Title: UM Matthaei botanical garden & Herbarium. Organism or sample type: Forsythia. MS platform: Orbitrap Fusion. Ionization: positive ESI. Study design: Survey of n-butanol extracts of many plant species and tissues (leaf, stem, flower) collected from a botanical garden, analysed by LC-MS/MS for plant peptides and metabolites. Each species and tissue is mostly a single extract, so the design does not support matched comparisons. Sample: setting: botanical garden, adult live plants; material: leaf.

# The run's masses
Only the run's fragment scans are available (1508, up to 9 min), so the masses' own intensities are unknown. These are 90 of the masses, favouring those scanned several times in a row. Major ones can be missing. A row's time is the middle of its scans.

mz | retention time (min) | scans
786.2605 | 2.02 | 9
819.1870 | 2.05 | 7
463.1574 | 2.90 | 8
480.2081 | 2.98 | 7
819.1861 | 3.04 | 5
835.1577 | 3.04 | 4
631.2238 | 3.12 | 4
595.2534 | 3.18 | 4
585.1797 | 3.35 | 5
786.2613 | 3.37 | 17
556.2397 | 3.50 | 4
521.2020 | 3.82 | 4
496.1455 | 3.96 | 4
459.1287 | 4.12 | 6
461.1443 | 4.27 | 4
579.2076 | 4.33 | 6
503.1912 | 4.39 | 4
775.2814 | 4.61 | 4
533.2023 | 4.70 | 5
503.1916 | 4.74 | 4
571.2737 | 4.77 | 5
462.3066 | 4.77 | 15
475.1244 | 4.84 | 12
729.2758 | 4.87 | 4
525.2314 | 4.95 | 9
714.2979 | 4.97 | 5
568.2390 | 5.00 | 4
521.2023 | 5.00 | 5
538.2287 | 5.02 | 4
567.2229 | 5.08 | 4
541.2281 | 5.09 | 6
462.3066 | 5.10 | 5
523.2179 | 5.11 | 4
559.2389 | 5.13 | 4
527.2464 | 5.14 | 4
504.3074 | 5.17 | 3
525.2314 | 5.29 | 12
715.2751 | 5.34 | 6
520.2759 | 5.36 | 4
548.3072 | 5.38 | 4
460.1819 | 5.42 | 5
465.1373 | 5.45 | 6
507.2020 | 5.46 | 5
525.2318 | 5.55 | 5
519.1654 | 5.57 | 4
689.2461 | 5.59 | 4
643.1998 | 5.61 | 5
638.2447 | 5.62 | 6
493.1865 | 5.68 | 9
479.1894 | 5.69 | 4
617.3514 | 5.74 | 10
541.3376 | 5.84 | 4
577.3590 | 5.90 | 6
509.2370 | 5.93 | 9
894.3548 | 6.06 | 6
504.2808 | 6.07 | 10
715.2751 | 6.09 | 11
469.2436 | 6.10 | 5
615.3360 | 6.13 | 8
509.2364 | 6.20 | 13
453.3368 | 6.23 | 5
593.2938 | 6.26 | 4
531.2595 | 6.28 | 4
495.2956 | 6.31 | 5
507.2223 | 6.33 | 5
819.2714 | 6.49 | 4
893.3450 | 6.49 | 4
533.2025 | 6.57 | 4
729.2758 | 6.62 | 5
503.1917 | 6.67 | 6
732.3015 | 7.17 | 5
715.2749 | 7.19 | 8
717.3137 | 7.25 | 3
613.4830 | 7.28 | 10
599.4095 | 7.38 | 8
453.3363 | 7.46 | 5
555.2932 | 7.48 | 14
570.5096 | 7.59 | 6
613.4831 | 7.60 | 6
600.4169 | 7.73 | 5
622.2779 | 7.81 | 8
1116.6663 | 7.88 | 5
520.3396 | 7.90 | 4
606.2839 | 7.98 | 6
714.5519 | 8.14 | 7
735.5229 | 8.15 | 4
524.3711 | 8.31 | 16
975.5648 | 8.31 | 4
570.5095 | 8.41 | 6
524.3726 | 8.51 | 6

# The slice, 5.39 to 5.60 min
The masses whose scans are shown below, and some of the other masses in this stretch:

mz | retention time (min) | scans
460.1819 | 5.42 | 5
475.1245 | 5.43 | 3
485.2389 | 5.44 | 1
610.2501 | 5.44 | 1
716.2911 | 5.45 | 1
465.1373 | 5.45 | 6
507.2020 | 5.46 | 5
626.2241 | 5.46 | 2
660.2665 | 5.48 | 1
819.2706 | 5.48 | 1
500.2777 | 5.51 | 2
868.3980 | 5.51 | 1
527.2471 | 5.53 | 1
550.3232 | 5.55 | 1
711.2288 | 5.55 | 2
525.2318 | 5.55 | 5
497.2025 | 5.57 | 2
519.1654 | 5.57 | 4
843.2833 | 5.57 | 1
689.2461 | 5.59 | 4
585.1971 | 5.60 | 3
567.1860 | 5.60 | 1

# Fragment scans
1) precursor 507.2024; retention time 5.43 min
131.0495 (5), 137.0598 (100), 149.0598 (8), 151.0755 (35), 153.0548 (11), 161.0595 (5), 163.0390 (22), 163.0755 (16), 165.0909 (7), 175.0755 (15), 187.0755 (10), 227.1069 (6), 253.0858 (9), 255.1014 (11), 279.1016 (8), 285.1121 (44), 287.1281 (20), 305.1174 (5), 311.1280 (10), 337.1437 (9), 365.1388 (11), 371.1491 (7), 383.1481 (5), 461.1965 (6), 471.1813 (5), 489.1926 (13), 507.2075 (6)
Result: C29H31O8+; most likely C29H30O8 as [M+H]+. No structure assigned.
Fragment ions:
  507.2075 C29H31O8+ (precursor)
  489.1926 C29H29O7+ loss of H2O
  471.1813 C29H27O6+ loss of 2 H2O
  461.1965 C28H29O6+ loss of CH2O2
  371.1491 C21H23O6+ loss of C8H8O2
  365.1388 C22H21O5+ loss of C7H10O3
  337.1437 C21H21O4+ loss of C8H10O4
  311.1280 C19H19O4+ loss of C10H12O4
  305.1174 C20H17O3+
  287.1281 C17H19O4+
  285.1121 C17H17O4+
  279.1016 C18H15O3+
  255.1014 C16H15O3+
  253.0858 C16H13O3+
  227.1069 C15H15O2+
  187.0755 C12H11O2+
  175.0755 C11H11O2+
  165.0909 C10H13O2+
  163.0755 C10H11O2+
  163.0390 C9H7O3+
  161.0595 C10H9O2+
  153.0548 C8H9O3+
  151.0755 C9H11O2+
  149.0598 C9H9O2+
  137.0598 C8H9O2+
  131.0495 C9H7O+

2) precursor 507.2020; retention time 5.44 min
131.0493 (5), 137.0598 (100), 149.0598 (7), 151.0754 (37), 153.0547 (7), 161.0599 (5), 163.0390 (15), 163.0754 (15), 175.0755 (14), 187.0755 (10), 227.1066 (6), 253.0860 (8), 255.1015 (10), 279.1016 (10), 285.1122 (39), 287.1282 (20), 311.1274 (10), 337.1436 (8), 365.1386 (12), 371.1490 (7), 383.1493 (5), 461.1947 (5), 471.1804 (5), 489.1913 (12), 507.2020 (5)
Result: Ion formula C29H31O8+; adduct and structure open.
Fragment ions:
  507.2020 C29H31O8+ (precursor)
  489.1913 C29H29O7+ loss of H2O
  471.1804 C29H27O6+ loss of 2 H2O
  383.1493 C22H23O6+ loss of C7H8O2
  371.1490 C21H23O6+ loss of C8H8O2
  365.1386 C22H21O5+ loss of C7H10O3
  337.1436 C21H21O4+ loss of C8H10O4
  287.1282 C17H19O4+
  285.1122 C17H17O4+
  279.1016 C18H15O3+
  255.1015 C16H15O3+
  253.0860 C16H13O3+
  227.1066 C15H15O2+
  187.0755 C12H11O2+
  175.0755 C11H11O2+
  163.0754 C10H11O2+
  163.0390 C9H7O3+
  161.0599 C10H9O2+
  153.0547 C8H9O3+
  151.0754 C9H11O2+
  149.0598 C9H9O2+
  137.0598 C8H9O2+
  131.0493 C9H7O+

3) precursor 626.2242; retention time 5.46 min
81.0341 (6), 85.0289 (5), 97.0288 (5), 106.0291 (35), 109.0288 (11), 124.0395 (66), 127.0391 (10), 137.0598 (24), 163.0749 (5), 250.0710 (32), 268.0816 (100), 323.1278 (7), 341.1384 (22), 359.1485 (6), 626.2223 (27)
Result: C32H36NO12+; most likely C32H35NO12 as [M+H]+. No structure assigned. Class: Lignan glycosides.
Ranked candidates for C32H35NO12 [M+H]+:
  COc1cc(CC2COC(=O)C2Cc2ccc(OC3OC(COC(=O)c4cccnc4)C(O)C(O)C3O)c(OC)c2)ccc1O (in silico) (0.12)
  not listed (0.88)
Fragment ions:
  626.2223 C32H36NO12+ (precursor)
  341.1384 C20H21O5+
  323.1278 C20H19O4+
  268.0816 C12H14NO6+
  250.0710 C12H12NO5+
  163.0749 C10H11O2+
  137.0598 C8H9O2+
  127.0391 C6H7O3+
  124.0395 C6H6NO2+
  109.0288 C6H5O2+
  106.0291 C6H4NO+
  97.0288 C5H5O2+
  85.0289 C4H5O2+
  81.0341 C5H5O+

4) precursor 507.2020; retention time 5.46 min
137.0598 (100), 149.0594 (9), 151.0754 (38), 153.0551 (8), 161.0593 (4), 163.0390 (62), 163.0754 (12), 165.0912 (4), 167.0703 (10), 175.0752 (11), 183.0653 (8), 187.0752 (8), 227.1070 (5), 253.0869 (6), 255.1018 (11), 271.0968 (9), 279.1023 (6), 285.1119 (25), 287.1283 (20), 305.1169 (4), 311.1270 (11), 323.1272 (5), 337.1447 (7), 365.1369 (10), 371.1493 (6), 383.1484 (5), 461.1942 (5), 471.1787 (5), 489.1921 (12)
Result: C29H31O8+; most likely C29H30O8 as [M+H]+. No structure assigned.
Fragment ions:
  489.1921 C29H29O7+ loss of H2O
  371.1493 C21H23O6+ loss of C8H8O2
  337.1447 C21H21O4+ loss of C8H10O4
  287.1283 C17H19O4+
  285.1119 C17H17O4+
  279.1023 C18H15O3+
  271.0968 C16H15O4+
  255.1018 C16H15O3+
  253.0869 C16H13O3+
  227.1070 C15H15O2+
  187.0752 C12H11O2+
  183.0653 C9H11O4+
  175.0752 C11H11O2+
  167.0703 C9H11O3+
  165.0912 C10H13O2+
  163.0754 C10H11O2+
  163.0390 C9H7O3+
  161.0593 C10H9O2+
  153.0551 C8H9O3+
  151.0754 C9H11O2+
  149.0594 C9H9O2+
  137.0598 C8H9O2+

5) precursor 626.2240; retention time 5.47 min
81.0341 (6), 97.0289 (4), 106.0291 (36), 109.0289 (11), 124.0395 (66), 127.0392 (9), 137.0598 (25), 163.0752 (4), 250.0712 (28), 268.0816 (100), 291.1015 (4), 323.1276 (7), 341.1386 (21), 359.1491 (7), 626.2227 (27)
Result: C32H36NO12+; most likely C32H35NO12 as [M+H]+. No structure assigned.
Ranked candidates for C32H35NO12 [M+H]+:
  COc1cc(CC2COC(=O)C2Cc2ccc(OC3OC(COC(=O)c4cccnc4)C(O)C(O)C3O)c(OC)c2)ccc1O (in silico) (0.12)
  not listed (0.88)
Fragment ions:
  626.2227 C32H36NO12+ (precursor)
  359.1491 C20H23O6+
  341.1386 C20H21O5+
  323.1276 C20H19O4+
  291.1015 C19H15O3+
  268.0816 C12H14NO6+
  250.0712 C12H12NO5+
  163.0752 C10H11O2+
  137.0598 C8H9O2+
  127.0392 C6H7O3+
  124.0395 C6H6NO2+
  109.0289 C6H5O2+
  106.0291 C6H4NO+
  97.0289 C5H5O2+
  81.0341 C5H5O+

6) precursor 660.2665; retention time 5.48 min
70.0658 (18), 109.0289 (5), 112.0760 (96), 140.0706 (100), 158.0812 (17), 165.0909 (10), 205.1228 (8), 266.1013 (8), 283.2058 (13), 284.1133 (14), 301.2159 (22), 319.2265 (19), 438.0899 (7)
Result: Fragments with one fitting formula: 112.0760 C6H10NO+, 109.0289 C6H5O2+, 70.0658 C4H8N+.

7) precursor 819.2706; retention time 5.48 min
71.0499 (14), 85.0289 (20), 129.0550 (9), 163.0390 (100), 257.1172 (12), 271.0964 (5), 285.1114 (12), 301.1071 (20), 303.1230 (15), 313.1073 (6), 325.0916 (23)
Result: Fragments with one fitting formula: 129.0550 C6H9O3+, 85.0289 C4H5O2+, 71.0499 C4H7O+.

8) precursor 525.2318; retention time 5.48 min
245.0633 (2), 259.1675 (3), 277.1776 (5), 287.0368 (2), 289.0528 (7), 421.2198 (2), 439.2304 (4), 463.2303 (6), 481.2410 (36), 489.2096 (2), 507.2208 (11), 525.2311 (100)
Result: C24H38NaO11+; most likely C24H38O11 as [M+Na]+. No structure assigned.
Fragment ions:
  525.2311 C24H38NaO11+ (precursor)
  507.2208 C24H36NaO10+ loss of H2O
  481.2410 C23H38NaO9+ loss of CO2
  463.2303 C23H36NaO8+ loss of CH2O3
  439.2304 C21H36NaO8+ loss of C3H2O3
  421.2198 C21H34NaO7+ loss of C3H4O4
  289.0528 C9H14NaO9+
  277.1776 C15H26NaO3+
  259.1675 C15H24NaO2+
  245.0633 C8H14NaO7+

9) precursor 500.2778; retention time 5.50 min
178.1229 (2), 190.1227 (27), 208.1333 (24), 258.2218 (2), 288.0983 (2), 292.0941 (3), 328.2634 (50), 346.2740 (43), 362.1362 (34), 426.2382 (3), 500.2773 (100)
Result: Formula candidates: C25H43NO7P+ 0.88. Top candidate: [M+H]+ of C25H42NO7P. Under C25H43NO7P+: peaks explained: 362.1362 C15H25NO7P+, 346.2740 C22H36NO2+, 328.2634 C22H34NO+, 258.2218 C18H28N+, 208.1333 C12H18NO2+, 190.1227 C12H16NO+, 178.1229 C11H16NO+.

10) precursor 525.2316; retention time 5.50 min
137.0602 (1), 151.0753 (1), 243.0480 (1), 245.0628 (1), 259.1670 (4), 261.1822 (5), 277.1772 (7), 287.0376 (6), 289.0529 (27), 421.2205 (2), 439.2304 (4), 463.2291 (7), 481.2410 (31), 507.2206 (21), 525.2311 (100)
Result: C24H38NaO11+; most likely C24H38O11 as [M+Na]+. No structure assigned.
Fragment ions:
  525.2311 C24H38NaO11+ (precursor)
  507.2206 C24H36NaO10+ loss of H2O
  481.2410 C23H38NaO9+ loss of CO2
  439.2304 C21H36NaO8+ loss of C3H2O3
  421.2205 C21H34NaO7+ loss of C3H4O4
  289.0529 C9H14NaO9+
  287.0376 C9H12NaO9+
  277.1772 C15H26NaO3+
  259.1670 C15H24NaO2+
  243.0480 C8H12NaO7+
  151.0753 C9H11O2+
  137.0602 C8H9O2+

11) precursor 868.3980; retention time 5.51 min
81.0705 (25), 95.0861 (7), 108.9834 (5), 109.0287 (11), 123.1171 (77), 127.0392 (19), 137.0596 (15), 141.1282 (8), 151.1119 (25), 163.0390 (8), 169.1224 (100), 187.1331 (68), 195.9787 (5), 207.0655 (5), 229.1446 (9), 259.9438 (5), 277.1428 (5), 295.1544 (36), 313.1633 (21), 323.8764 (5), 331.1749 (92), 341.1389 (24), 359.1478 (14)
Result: Tentative composition C42H62NO18+. This scan alone may not settle the call.
Fragment ions:
  341.1389 C20H21O5+
  331.1749 C16H27O7+
  295.1544 C16H23O5+
  229.1446 C12H21O4+
  207.0655 C11H11O4+
  187.1331 C10H19O3+
  169.1224 C10H17O2+
  163.0390 C9H7O3+
  151.1119 C10H15O+
  141.1282 C9H17O+
  137.0596 C8H9O2+
  127.0392 C6H7O3+
  123.1171 C9H15+
  109.0287 C6H5O2+
  95.0861 C7H11+
  81.0705 C6H9+

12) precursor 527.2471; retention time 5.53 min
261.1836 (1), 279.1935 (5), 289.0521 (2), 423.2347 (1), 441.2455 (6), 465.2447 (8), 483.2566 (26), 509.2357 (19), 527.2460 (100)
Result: C24H40NaO11+; most likely C24H40O11 as [M+Na]+. No structure assigned.
Fragment ions:
  527.2460 C24H40NaO11+ (precursor)
  509.2357 C24H38NaO10+ loss of H2O
  483.2566 C23H40NaO9+ loss of CO2
  441.2455 C21H38NaO8+ loss of C3H2O3
  279.1935 C15H28NaO3+
  261.1836 C15H26NaO2+

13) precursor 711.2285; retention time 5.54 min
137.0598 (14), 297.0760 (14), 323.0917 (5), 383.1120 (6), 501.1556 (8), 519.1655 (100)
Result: C35H36N4NaO11+; most likely C35H36N4O11 as [M+Na]+. No structure assigned. This ion alone may not settle the call.
Fragment ions:
  137.0598 C8H9O2+

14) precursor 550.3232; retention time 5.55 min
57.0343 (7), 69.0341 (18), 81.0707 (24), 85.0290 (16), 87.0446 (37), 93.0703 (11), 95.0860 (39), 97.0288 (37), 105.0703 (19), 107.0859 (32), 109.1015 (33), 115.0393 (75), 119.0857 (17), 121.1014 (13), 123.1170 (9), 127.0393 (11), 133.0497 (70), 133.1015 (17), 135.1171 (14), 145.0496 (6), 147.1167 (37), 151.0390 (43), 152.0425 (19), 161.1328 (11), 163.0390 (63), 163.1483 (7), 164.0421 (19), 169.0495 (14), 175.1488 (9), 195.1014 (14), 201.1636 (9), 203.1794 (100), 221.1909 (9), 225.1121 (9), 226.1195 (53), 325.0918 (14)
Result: C26H48NO11+; most likely C26H44O11 as [M+NH4]+. No structure assigned.
Fragment ions:
  225.1121 C12H17O4+
  221.1909 C15H25O+
  203.1794 C15H23+
  201.1636 C15H21+
  195.1014 C11H15O3+
  175.1488 C13H19+
  169.0495 C8H9O4+
  163.1483 C12H19+
  163.0390 C9H7O3+
  161.1328 C12H17+
  151.0390 C8H7O3+
  147.1167 C11H15+
  145.0496 C6H9O4+
  135.1171 C10H15+
  133.1015 C10H13+
  133.0497 C5H9O4+
  127.0393 C6H7O3+
  123.1170 C9H15+
  121.1014 C9H13+
  119.0857 C9H11+
  115.0393 C5H7O3+
  109.1015 C8H13+
  107.0859 C8H11+
  105.0703 C8H9+
  97.0288 C5H5O2+
  95.0860 C7H11+
  93.0703 C7H9+
  87.0446 C4H7O2+
  85.0290 C4H5O2+
  81.0707 C6H9+
  69.0341 C4H5O+
  57.0343 C3H5O+

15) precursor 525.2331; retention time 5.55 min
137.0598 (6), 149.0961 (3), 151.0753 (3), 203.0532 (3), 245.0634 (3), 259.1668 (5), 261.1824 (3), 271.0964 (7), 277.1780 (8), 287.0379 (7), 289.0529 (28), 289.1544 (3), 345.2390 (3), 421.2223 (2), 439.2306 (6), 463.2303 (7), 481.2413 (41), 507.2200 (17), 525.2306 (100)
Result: C24H38NaO11+; most likely C24H38O11 as [M+Na]+. No structure assigned.
Fragment ions:
  525.2306 C24H38NaO11+ (precursor)
  507.2200 C24H36NaO10+ loss of H2O
  481.2413 C23H38NaO9+ loss of CO2
  463.2303 C23H36NaO8+ loss of CH2O3
  439.2306 C21H36NaO8+ loss of C3H2O3
  289.0529 C9H14NaO9+
  287.0379 C9H12NaO9+
  277.1780 C15H26NaO3+
  271.0964 C16H15O4+
  261.1824 C15H26NaO2+
  259.1668 C15H24NaO2+
  245.0634 C8H14NaO7+
  203.0532 C6H12NaO6+
  151.0753 C9H11O2+
  149.0961 C10H13O+
  137.0598 C8H9O2+

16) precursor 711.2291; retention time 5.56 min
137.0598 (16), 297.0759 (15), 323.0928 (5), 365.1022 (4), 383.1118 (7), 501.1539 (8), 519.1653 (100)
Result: C35H36N4NaO11+; most likely C35H36N4O11 as [M+Na]+. No structure assigned. Class: Tetrapyrroles and derivatives. This ion alone may not settle the call.
Fragment ions:
  137.0598 C8H9O2+

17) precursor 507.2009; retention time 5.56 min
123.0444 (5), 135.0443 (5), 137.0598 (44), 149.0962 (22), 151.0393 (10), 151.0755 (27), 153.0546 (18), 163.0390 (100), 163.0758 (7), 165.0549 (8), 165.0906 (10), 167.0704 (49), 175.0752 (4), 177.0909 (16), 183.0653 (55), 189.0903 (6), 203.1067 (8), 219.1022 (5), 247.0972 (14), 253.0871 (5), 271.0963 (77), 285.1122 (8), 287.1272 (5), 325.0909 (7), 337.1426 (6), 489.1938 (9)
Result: Tentative composition C29H31O8+.
Fragment ions:
  489.1938 C29H29O7+ loss of H2O
  285.1122 C17H17O4+
  271.0963 C16H15O4+
  253.0871 C16H13O3+
  247.0972 C14H15O4+
  219.1022 C13H15O3+
  203.1067 C13H15O2+
  183.0653 C9H11O4+
  177.0909 C11H13O2+
  175.0752 C11H11O2+
  167.0704 C9H11O3+
  165.0906 C10H13O2+
  165.0549 C9H9O3+
  163.0758 C10H11O2+
  163.0390 C9H7O3+
  153.0546 C8H9O3+
  151.0755 C9H11O2+
  151.0393 C8H7O3+
  149.0962 C10H13O+
  137.0598 C8H9O2+
  135.0443 C8H7O2+
  123.0444 C7H7O2+

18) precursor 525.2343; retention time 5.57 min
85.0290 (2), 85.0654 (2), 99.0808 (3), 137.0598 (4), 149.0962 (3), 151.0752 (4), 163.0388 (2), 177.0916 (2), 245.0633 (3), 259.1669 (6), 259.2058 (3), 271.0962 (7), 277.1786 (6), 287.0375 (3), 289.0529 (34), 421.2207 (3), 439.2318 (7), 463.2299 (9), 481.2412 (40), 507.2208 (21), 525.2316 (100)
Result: Tentative composition C26H37O11+. This scan alone may not settle the call.

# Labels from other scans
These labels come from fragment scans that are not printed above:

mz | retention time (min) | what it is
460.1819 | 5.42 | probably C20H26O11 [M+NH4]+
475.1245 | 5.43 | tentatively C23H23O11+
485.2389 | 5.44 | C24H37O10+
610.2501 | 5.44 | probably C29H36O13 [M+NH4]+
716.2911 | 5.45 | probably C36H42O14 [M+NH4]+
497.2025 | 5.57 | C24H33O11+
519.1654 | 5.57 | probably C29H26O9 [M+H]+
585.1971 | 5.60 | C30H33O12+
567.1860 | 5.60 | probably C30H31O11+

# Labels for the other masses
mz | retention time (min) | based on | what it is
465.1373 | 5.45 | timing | probably [M+Na]+ of the molecule that gives 460.1819 (C20H26O11)
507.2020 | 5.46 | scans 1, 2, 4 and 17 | probably C29H30O8 [M+H]+
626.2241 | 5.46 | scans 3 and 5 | probably C32H35NO12 [M+H]+
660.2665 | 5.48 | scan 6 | unassigned
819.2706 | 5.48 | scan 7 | unassigned
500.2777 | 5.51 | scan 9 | unassigned
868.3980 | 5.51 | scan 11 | tentatively C42H62NO18+
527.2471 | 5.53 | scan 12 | probably C24H40O11 [M+Na]+
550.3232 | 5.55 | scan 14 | probably C26H44O11 [M+NH4]+
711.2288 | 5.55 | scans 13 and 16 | probably C35H36N4O11 [M+Na]+
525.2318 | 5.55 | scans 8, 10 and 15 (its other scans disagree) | probably C24H38O11 [M+Na]+
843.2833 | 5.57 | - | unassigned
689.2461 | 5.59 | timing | probably [M+H]+ of the molecule that gives 711.2288 (C35H36N4O11)

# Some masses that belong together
- At 5.42 min, 2 masses probably come from one molecule, C20H26O11: 460.1819 [M+NH4]+ and 465.1373 [M+Na]+.
- At 5.55 min, 2 masses probably come from one molecule, C35H36N4O11: 711.2288 [M+Na]+ and 689.2461 [M+H]+.